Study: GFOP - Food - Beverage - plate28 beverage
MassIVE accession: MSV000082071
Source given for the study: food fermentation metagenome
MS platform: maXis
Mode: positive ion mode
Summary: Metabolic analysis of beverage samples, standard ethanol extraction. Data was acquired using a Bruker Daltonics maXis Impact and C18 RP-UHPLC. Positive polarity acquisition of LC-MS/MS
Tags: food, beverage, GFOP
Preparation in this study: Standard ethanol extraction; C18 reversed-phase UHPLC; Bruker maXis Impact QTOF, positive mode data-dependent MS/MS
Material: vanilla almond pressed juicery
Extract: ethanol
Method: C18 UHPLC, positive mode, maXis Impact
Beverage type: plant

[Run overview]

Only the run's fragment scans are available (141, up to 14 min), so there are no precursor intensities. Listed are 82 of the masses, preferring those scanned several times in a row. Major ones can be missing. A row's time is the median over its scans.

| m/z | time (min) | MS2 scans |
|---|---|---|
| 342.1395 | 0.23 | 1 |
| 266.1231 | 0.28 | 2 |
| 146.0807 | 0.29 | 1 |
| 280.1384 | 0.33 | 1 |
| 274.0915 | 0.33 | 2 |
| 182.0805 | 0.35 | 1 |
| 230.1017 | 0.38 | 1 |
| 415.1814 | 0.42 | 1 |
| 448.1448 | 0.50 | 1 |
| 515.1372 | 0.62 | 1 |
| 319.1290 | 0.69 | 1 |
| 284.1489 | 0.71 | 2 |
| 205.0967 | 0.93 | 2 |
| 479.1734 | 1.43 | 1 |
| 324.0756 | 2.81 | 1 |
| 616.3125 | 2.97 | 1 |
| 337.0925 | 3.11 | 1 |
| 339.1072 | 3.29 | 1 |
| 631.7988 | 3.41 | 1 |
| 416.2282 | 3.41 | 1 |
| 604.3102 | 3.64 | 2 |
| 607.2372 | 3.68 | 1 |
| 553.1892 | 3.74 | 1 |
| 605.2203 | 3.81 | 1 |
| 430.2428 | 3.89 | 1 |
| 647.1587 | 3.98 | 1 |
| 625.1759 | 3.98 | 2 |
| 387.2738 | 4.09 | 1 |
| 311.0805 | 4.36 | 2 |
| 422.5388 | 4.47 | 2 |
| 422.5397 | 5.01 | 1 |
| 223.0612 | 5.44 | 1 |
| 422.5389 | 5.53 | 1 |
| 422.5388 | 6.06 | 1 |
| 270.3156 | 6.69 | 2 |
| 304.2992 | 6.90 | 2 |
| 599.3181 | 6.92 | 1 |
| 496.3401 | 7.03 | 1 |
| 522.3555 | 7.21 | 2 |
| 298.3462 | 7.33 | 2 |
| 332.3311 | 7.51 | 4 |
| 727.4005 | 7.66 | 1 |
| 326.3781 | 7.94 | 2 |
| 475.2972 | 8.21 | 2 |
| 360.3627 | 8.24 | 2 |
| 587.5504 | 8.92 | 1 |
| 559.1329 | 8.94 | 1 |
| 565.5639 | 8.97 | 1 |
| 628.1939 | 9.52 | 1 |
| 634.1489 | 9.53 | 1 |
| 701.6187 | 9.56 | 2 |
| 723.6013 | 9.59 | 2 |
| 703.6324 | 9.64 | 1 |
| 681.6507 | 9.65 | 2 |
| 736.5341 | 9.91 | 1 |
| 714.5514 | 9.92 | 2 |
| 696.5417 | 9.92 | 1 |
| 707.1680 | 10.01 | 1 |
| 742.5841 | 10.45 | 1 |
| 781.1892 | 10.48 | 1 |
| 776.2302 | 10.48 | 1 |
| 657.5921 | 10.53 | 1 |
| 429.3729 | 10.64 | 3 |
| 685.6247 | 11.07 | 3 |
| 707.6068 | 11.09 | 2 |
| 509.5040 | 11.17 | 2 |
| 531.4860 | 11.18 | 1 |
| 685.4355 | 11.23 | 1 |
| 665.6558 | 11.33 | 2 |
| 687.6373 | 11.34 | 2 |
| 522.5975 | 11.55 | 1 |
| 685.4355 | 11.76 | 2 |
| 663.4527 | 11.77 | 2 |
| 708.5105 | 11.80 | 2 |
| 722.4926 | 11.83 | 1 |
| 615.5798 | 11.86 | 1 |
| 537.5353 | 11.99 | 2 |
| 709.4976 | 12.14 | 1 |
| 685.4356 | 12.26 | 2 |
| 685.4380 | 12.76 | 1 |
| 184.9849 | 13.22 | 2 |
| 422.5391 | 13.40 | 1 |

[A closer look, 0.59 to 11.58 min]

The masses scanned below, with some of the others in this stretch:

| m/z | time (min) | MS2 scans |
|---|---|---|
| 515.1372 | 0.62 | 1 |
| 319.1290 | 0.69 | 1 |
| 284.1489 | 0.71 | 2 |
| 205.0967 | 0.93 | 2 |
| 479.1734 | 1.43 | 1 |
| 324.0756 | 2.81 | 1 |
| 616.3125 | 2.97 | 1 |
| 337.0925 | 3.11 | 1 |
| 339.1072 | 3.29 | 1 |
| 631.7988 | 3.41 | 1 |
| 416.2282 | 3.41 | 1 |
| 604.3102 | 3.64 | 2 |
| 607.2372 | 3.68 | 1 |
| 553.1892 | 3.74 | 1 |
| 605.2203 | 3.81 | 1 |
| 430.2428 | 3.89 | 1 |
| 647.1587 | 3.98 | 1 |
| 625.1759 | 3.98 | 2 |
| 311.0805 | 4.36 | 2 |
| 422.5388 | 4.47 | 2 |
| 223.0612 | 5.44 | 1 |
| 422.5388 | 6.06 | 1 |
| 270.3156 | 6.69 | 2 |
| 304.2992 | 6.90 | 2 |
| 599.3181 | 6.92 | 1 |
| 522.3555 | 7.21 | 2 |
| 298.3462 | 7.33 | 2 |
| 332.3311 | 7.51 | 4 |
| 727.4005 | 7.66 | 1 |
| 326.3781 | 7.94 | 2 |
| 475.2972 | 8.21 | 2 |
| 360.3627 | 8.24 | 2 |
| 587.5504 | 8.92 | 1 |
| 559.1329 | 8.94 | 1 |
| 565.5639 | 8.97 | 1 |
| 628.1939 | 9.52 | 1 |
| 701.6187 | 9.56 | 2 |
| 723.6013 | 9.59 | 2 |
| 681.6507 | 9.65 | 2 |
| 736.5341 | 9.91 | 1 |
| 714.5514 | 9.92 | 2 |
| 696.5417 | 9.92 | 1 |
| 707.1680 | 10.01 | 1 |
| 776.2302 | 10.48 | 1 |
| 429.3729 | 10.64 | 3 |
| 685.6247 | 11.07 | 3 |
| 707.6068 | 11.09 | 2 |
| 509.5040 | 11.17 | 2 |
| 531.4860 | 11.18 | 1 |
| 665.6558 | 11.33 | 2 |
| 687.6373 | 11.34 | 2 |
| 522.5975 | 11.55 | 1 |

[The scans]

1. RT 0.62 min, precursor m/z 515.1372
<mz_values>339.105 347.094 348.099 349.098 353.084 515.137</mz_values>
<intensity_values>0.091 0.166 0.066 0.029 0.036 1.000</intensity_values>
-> Ion C20H28NaO14+, likely [M+Na]+ of C20H28O14; structure open.

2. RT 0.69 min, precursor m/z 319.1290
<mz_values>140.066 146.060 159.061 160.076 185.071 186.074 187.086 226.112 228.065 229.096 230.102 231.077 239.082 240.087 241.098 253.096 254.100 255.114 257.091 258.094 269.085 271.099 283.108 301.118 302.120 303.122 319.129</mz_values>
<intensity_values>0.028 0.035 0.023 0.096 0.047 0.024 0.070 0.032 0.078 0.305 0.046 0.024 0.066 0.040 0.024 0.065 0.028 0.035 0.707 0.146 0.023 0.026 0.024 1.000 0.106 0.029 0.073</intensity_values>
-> Ion C16H19N2O5+, likely [M+H]+ of C16H18N2O5; structure open.

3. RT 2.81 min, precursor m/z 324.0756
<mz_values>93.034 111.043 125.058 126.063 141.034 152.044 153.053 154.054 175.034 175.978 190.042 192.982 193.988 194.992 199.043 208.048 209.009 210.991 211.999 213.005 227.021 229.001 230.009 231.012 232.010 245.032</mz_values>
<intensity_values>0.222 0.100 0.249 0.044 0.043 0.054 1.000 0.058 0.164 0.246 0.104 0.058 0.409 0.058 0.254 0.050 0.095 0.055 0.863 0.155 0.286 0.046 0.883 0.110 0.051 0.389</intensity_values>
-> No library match. Ranked ion formulas (unconfirmed): C11H18NO8S+, score 0.21. Fragments with one fitting formula: 152.044 C6H6N3O2+.

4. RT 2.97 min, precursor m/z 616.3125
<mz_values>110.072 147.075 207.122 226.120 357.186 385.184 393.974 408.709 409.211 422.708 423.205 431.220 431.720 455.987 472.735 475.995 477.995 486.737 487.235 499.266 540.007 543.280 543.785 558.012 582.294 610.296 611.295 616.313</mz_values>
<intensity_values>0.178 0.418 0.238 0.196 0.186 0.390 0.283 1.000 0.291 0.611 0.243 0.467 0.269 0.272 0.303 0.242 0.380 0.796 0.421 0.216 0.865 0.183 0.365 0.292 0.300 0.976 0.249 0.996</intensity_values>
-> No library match. No confident formula. Fragments with one fitting formula: 147.075 C5H11N2O3+.

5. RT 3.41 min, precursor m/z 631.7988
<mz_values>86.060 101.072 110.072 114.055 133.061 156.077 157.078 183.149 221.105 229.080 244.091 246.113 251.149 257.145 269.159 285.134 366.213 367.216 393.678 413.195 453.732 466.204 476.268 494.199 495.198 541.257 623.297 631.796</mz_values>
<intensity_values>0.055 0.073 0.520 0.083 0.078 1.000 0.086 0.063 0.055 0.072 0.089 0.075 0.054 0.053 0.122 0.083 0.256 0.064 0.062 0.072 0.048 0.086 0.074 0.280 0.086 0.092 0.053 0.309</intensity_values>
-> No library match. No confident formula. Fragments with one fitting formula: 114.055 C5H8NO2+, 86.060 C4H8NO+.

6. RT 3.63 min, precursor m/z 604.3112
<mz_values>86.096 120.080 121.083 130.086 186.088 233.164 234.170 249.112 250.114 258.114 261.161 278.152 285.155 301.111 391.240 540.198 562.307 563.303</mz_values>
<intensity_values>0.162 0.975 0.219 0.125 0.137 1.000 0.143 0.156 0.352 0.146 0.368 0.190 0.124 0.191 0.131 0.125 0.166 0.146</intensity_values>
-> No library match. No confident formula. Fragments with one fitting formula: 120.080 C8H10N+, 86.096 C5H12N+.

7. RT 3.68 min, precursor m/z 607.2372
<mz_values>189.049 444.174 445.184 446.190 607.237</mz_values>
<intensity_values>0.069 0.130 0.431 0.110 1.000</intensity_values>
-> Tentatively COc1cc(CC(CO)C(CO)Cc2cc(OC)c(OC3OC(CO)C(O)C(O)C3O)c(OC)c2)cc(OC)c1O or a related isomer (C28H40O13, [M+Na]+).
Structure candidates for C28H40O13 [M+Na]+, most likely first:
- COc1cc(CC(CO)C(CO)Cc2cc(OC)c(OC3OC(CO)C(O)C(O)C3O)c(OC)c2)cc(OC)c1O (0.41)
- COc1cc(CC(CO)C(COC2OC(CO)C(O)C(O)C2O)Cc2cc(OC)c(O)c(OC)c2)cc(OC)c1O (0.18)
- COCC(Cc1cc(OC)c(O)c(OC)c1)C(COC1OC(CO)C(O)C(O)C1O)Cc1cc(O)c(O)c(OC)c1 (0.03)
- something else (0.38)

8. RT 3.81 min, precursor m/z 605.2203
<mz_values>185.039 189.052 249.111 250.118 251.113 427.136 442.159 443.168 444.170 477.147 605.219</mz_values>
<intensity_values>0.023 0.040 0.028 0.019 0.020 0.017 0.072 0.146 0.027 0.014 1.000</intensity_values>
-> Tentatively Tortoside B (Manglieside E), COc1cc(C2OCC(Cc3cc(OC)c(OC4OC(CO)C(O)C(O)C4O)c(OC)c3)C2CO)cc(OC)c1O or a related isomer (C28H38O13, [M+Na]+).
Structure candidates for C28H38O13 [M+Na]+, most likely first:
- Tortoside B (Manglieside E), COc1cc(C2OCC(Cc3cc(OC)c(OC4OC(CO)C(O)C(O)C4O)c(OC)c3)C2CO)cc(OC)c1O (0.19)
- 5,5'-Dimethoxylariciresinol 4-O-glucoside, COc1cc(CC2COC(c3cc(OC)c(OC4OC(CO)C(O)C(O)C4O)c(OC)c3)C2CO)cc(OC)c1O (0.15)
- COc1cc(C2CC(CO)C(Cc3cc(OC)c(OC4OC(CO)C(O)C(O)C4O)c(OC)c3)O2)cc(OC)c1O (0.07)
- something else (0.59)

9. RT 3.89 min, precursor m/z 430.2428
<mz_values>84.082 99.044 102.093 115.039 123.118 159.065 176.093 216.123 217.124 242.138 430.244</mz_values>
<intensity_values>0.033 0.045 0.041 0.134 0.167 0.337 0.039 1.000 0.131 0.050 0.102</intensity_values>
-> [M+H]+ of C21H35NO8, probably COC(=O)CCC(=O)OCCN1C(C)(C)CC(OC(=O)CCC(=O)OC)CC1(C)C. Class: Carboxylic acids and derivatives.
Structure candidates for C21H35NO8 [M+H]+, most likely first:
- COC(=O)CCC(=O)OCCN1C(C)(C)CC(OC(=O)CCC(=O)OC)CC1(C)C (0.78)
- something else (0.22)

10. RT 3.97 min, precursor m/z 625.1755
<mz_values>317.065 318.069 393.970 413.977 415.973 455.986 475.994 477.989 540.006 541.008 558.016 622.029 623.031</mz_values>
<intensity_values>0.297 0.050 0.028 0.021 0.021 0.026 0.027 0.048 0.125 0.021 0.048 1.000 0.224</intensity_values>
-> The ion is C28H33O16+. Much of the strong signal is not assigned to this ion.

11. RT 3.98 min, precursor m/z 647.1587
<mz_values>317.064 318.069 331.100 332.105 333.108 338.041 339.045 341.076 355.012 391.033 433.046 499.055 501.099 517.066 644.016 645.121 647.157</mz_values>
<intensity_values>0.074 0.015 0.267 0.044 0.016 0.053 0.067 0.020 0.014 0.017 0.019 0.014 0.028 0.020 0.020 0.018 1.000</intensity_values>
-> Ion C28H32NaO16+, likely [M+Na]+ of C28H32O16; structure open.
Structure candidates for C28H32O16 [M+Na]+, most likely first:
- Isorhamnetin 3-O-neohesperidoside, COc1cc(-c2oc3cc(O)cc(O)c3c(=O)c2OC2OC(CO)C(O)C(O)C2OC2OC(C)C(O)C(O)C2O)ccc1O (0.06)
- 7-O-Methylrutin, COc1cc(O)c2c(=O)c(OC3OC(COC4OC(C)C(O)C(O)C4O)C(O)C(O)C3O)c(-c3ccc(O)c(O)c3)oc2c1 (0.04)
- something else (0.90)

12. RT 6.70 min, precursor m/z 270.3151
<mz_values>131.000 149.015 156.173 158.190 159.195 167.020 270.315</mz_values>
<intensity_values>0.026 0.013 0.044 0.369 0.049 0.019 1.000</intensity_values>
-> [M]+ of C18H40N, probably Dimethyldioctylammonium, CCCCCCCC[N+](C)(C)CCCCCCCC.
Structure candidates for C18H40N [M]+, most likely first:
- Dimethyldioctylammonium, CCCCCCCC[N+](C)(C)CCCCCCCC (0.83)
- something else (0.17)

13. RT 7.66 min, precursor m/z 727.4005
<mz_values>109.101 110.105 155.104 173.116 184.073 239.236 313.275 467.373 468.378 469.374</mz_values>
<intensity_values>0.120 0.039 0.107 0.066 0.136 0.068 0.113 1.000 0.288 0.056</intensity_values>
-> Probably PI 25:1;O, C34H63O14P, as [M+H]+.

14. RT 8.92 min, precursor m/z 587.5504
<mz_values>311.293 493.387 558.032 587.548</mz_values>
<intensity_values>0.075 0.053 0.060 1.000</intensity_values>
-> The ion is C36H72N2NaO2+. Another ion of the same compound would help confirm this.

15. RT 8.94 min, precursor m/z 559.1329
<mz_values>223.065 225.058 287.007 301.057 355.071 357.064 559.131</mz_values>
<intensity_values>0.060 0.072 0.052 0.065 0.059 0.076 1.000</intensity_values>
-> Likely siloxane background ion. A better scan would help confirm this.

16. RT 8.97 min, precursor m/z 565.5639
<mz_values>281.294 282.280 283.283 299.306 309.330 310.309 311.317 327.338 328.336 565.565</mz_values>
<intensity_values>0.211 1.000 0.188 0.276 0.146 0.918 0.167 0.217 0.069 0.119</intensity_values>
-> Tentatively N-[2-(hexadecanoylamino)ethyl]octadecanamide, CCCCCCCCCCCCCCCCCC(=O)NCCNC(=O)CCCCCCCCCCCCCCC or a related isomer (C36H72N2O2, [M+H]+).

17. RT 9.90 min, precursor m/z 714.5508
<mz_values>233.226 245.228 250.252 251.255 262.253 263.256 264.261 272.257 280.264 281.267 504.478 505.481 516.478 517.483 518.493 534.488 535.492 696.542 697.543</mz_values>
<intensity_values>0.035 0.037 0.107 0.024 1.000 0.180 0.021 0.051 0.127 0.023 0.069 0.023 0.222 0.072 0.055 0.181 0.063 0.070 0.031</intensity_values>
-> A weak lead: HexCer 34:2;O3, C40H75NO9, [M+H]+.

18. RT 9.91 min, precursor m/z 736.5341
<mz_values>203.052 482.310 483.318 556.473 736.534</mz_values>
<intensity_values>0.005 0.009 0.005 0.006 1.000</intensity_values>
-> Elutes with scan 17, and together they fit one molecule, C40H75NO9, as [M+H]+ there and [M+Na]+ here. So this ion is probably C40H75NNaO9+.

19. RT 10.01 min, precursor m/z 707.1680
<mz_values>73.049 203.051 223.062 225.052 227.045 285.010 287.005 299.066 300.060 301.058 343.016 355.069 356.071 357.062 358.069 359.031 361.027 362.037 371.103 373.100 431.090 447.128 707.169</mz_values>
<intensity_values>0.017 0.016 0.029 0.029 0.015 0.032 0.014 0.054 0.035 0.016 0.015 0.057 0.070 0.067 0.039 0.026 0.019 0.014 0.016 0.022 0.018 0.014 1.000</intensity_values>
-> Likely siloxane background ion. A better scan would help confirm this.

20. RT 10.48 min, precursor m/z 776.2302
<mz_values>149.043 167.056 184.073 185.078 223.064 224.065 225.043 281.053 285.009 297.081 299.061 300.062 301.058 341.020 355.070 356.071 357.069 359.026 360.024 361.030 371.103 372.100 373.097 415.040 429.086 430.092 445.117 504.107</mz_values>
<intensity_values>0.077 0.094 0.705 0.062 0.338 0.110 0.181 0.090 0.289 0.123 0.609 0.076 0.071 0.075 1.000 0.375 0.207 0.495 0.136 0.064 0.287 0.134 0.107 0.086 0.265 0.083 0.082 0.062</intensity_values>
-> Likely siloxane background ion.

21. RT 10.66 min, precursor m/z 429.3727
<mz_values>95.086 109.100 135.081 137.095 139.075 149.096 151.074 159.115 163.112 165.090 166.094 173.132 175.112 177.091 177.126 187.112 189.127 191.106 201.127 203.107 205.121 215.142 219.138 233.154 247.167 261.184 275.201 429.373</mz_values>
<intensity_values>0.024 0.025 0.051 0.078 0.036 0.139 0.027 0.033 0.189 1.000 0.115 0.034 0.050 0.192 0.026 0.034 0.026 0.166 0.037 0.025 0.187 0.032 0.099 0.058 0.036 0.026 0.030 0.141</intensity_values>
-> Ion C29H49O2+, likely [M+H]+ of C29H48O2; structure open. Class: Prenol lipids.

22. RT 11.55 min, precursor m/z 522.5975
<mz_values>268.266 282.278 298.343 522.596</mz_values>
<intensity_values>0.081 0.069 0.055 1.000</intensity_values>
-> Ion formula probably C36H76N+. A better scan would help confirm this.

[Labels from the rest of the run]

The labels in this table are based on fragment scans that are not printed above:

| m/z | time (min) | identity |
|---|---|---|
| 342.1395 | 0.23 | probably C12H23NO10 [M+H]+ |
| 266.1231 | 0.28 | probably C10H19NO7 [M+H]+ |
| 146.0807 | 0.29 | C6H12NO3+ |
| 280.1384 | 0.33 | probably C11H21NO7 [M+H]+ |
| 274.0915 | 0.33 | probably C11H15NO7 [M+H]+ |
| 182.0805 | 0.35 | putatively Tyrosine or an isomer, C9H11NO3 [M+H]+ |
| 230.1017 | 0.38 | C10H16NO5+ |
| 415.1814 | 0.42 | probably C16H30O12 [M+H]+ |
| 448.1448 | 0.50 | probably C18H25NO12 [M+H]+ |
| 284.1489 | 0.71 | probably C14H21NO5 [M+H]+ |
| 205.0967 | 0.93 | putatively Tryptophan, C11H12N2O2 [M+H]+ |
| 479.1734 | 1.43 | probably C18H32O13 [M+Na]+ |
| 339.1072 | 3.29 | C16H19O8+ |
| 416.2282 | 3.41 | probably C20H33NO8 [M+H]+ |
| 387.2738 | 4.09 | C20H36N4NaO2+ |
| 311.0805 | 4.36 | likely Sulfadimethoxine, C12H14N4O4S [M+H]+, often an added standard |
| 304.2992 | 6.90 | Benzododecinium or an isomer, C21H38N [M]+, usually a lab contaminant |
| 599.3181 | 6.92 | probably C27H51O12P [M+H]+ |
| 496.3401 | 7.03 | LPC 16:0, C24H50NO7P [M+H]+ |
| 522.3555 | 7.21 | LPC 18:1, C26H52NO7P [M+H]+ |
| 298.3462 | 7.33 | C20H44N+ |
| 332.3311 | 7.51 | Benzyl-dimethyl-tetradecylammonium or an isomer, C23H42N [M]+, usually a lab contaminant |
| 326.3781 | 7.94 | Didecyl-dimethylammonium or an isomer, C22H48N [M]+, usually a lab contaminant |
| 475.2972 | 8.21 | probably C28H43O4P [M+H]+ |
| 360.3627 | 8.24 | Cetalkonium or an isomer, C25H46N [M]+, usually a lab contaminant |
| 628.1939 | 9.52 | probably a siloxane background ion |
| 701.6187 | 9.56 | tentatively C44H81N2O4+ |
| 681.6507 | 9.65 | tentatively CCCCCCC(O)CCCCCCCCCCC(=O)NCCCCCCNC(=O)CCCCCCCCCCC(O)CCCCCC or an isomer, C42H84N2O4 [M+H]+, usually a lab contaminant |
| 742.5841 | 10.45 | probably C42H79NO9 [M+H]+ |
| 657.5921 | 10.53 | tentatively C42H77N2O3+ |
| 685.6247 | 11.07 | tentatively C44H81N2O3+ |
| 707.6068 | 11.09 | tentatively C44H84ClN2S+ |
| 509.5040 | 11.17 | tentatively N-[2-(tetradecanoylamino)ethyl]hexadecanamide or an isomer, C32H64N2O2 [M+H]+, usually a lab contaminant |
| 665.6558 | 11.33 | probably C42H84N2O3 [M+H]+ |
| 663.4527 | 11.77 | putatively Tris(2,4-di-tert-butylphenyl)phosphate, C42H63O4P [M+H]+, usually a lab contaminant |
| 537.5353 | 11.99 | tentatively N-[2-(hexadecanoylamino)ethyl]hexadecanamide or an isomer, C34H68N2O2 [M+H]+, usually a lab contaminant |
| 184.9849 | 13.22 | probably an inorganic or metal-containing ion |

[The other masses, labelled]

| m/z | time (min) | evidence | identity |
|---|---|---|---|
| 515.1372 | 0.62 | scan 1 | probably C20H28O14 [M+Na]+ |
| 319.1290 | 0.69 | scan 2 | probably C16H18N2O5 [M+H]+ |
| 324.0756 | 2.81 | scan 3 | unknown |
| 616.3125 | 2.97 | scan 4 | unknown |
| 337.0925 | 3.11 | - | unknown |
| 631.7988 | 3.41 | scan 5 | unknown |
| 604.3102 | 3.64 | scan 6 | unknown |
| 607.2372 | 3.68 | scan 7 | tentatively COc1cc(CC(CO)C(CO)Cc2cc(OC)c(OC3OC(CO)C(O)C(O)C3O)c(OC)c2)cc(OC)c1O or an isomer, C28H40O13 [M+Na]+ |
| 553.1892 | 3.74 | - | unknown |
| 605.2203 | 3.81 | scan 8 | tentatively Tortoside B (Manglieside E) or an isomer, C28H38O13 [M+Na]+ |
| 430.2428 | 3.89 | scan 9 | likely COC(=O)CCC(=O)OCCN1C(C)(C)CC(OC(=O)CCC(=O)OC)CC1(C)C, C21H35NO8 [M+H]+, usually a lab contaminant |
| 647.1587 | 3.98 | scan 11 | probably C28H32O16 [M+Na]+ |
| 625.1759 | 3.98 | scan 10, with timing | probably [M+H]+ of the molecule that gives 647.1587 (C28H32O16) |
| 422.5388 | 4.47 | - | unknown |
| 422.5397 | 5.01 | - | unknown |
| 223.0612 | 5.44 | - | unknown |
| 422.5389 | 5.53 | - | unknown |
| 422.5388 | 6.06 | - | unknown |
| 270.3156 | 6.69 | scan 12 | likely Dimethyldioctylammonium, C18H40N [M]+, usually a lab contaminant |
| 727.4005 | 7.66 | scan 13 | likely PI 25:1;O, C34H63O14P [M+H]+ |
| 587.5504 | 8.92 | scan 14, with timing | probably [M+Na]+ of the molecule that gives 565.5639 (tentatively N-[2-(hexadecanoylamino)ethyl]octadecanamide or an isomer), usually a lab contaminant |
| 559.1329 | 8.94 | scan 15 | probably a siloxane background ion |
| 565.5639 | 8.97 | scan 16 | tentatively N-[2-(hexadecanoylamino)ethyl]octadecanamide or an isomer, C36H72N2O2 [M+H]+, usually a lab contaminant |
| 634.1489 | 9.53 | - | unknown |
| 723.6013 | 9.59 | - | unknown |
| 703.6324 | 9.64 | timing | probably [M+Na]+ of the molecule that gives 681.6507 (C42H84N2O4), usually a lab contaminant |
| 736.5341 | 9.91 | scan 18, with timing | probably [M+Na]+ of the molecule that gives 714.5514 (tentatively HexCer 34:2;O3) |
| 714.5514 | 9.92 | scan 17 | tentatively HexCer 34:2;O3, C40H75NO9 [M+H]+ |
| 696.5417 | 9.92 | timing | probably [M+H-H2O]+ of the molecule that gives 714.5514 (tentatively HexCer 34:2;O3) |
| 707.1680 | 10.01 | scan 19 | probably a siloxane background ion |
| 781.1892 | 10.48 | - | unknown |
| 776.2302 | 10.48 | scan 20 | probably a siloxane background ion |
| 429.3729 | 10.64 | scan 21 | probably C29H48O2 [M+H]+ |
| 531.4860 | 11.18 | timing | probably [M+Na]+ of the molecule that gives 509.5040 (C32H64N2O2), usually a lab contaminant |
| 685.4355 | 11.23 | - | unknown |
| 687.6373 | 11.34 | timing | probably [M+Na]+ of the molecule that gives 665.6558 (C42H84N2O3) |
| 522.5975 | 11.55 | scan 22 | tentatively C36H76N+ |
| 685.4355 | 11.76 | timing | probably [M+Na]+ of the molecule that gives 663.4527 (putatively Tris(2,4-di-tert-butylphenyl)phosphate), usually a lab contaminant |
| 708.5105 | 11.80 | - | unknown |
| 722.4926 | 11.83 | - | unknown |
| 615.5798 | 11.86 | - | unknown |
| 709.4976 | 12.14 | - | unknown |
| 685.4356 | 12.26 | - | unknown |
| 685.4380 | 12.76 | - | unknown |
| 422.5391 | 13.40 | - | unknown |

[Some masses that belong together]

- At 3.98 min, 2 masses probably come from one molecule, C28H32O16: 647.1587 [M+Na]+ and 625.1759 [M+H]+.
- At 8.97 min, 2 masses probably come from one molecule, tentatively N-[2-(hexadecanoylamino)ethyl]octadecanamide or an isomer (C36H72N2O2), usually a lab contaminant: 565.5639 [M+H]+ and 587.5504 [M+Na]+.
- At 9.65 min, 2 masses probably come from one molecule, tentatively CCCCCCC(O)CCCCCCCCCCC(=O)NCCCCCCNC(=O)CCCCCCCCCCC(O)CCCCCC or an isomer (C42H84N2O4), usually a lab contaminant: 681.6507 [M+H]+ and 703.6324 [M+Na]+.
- At 9.92 min, 3 masses probably come from one molecule, tentatively HexCer 34:2;O3 (C40H75NO9): 714.5514 [M+H]+, 736.5341 [M+Na]+ and 696.5417 [M+H-H2O]+.
- At 11.17 min, 2 masses probably come from one molecule, tentatively N-[2-(tetradecanoylamino)ethyl]hexadecanamide or an isomer (C32H64N2O2), usually a lab contaminant: 509.5040 [M+H]+ and 531.4860 [M+Na]+.
- At 11.33 min, 2 masses probably come from one molecule, C42H84N2O3: 665.6558 [M+H]+ and 687.6373 [M+Na]+.
- At 11.77 min, 2 masses probably come from one molecule, putatively Tris(2,4-di-tert-butylphenyl)phosphate (C42H63O4P), usually a lab contaminant: 663.4527 [M+H]+ and 685.4355 [M+Na]+.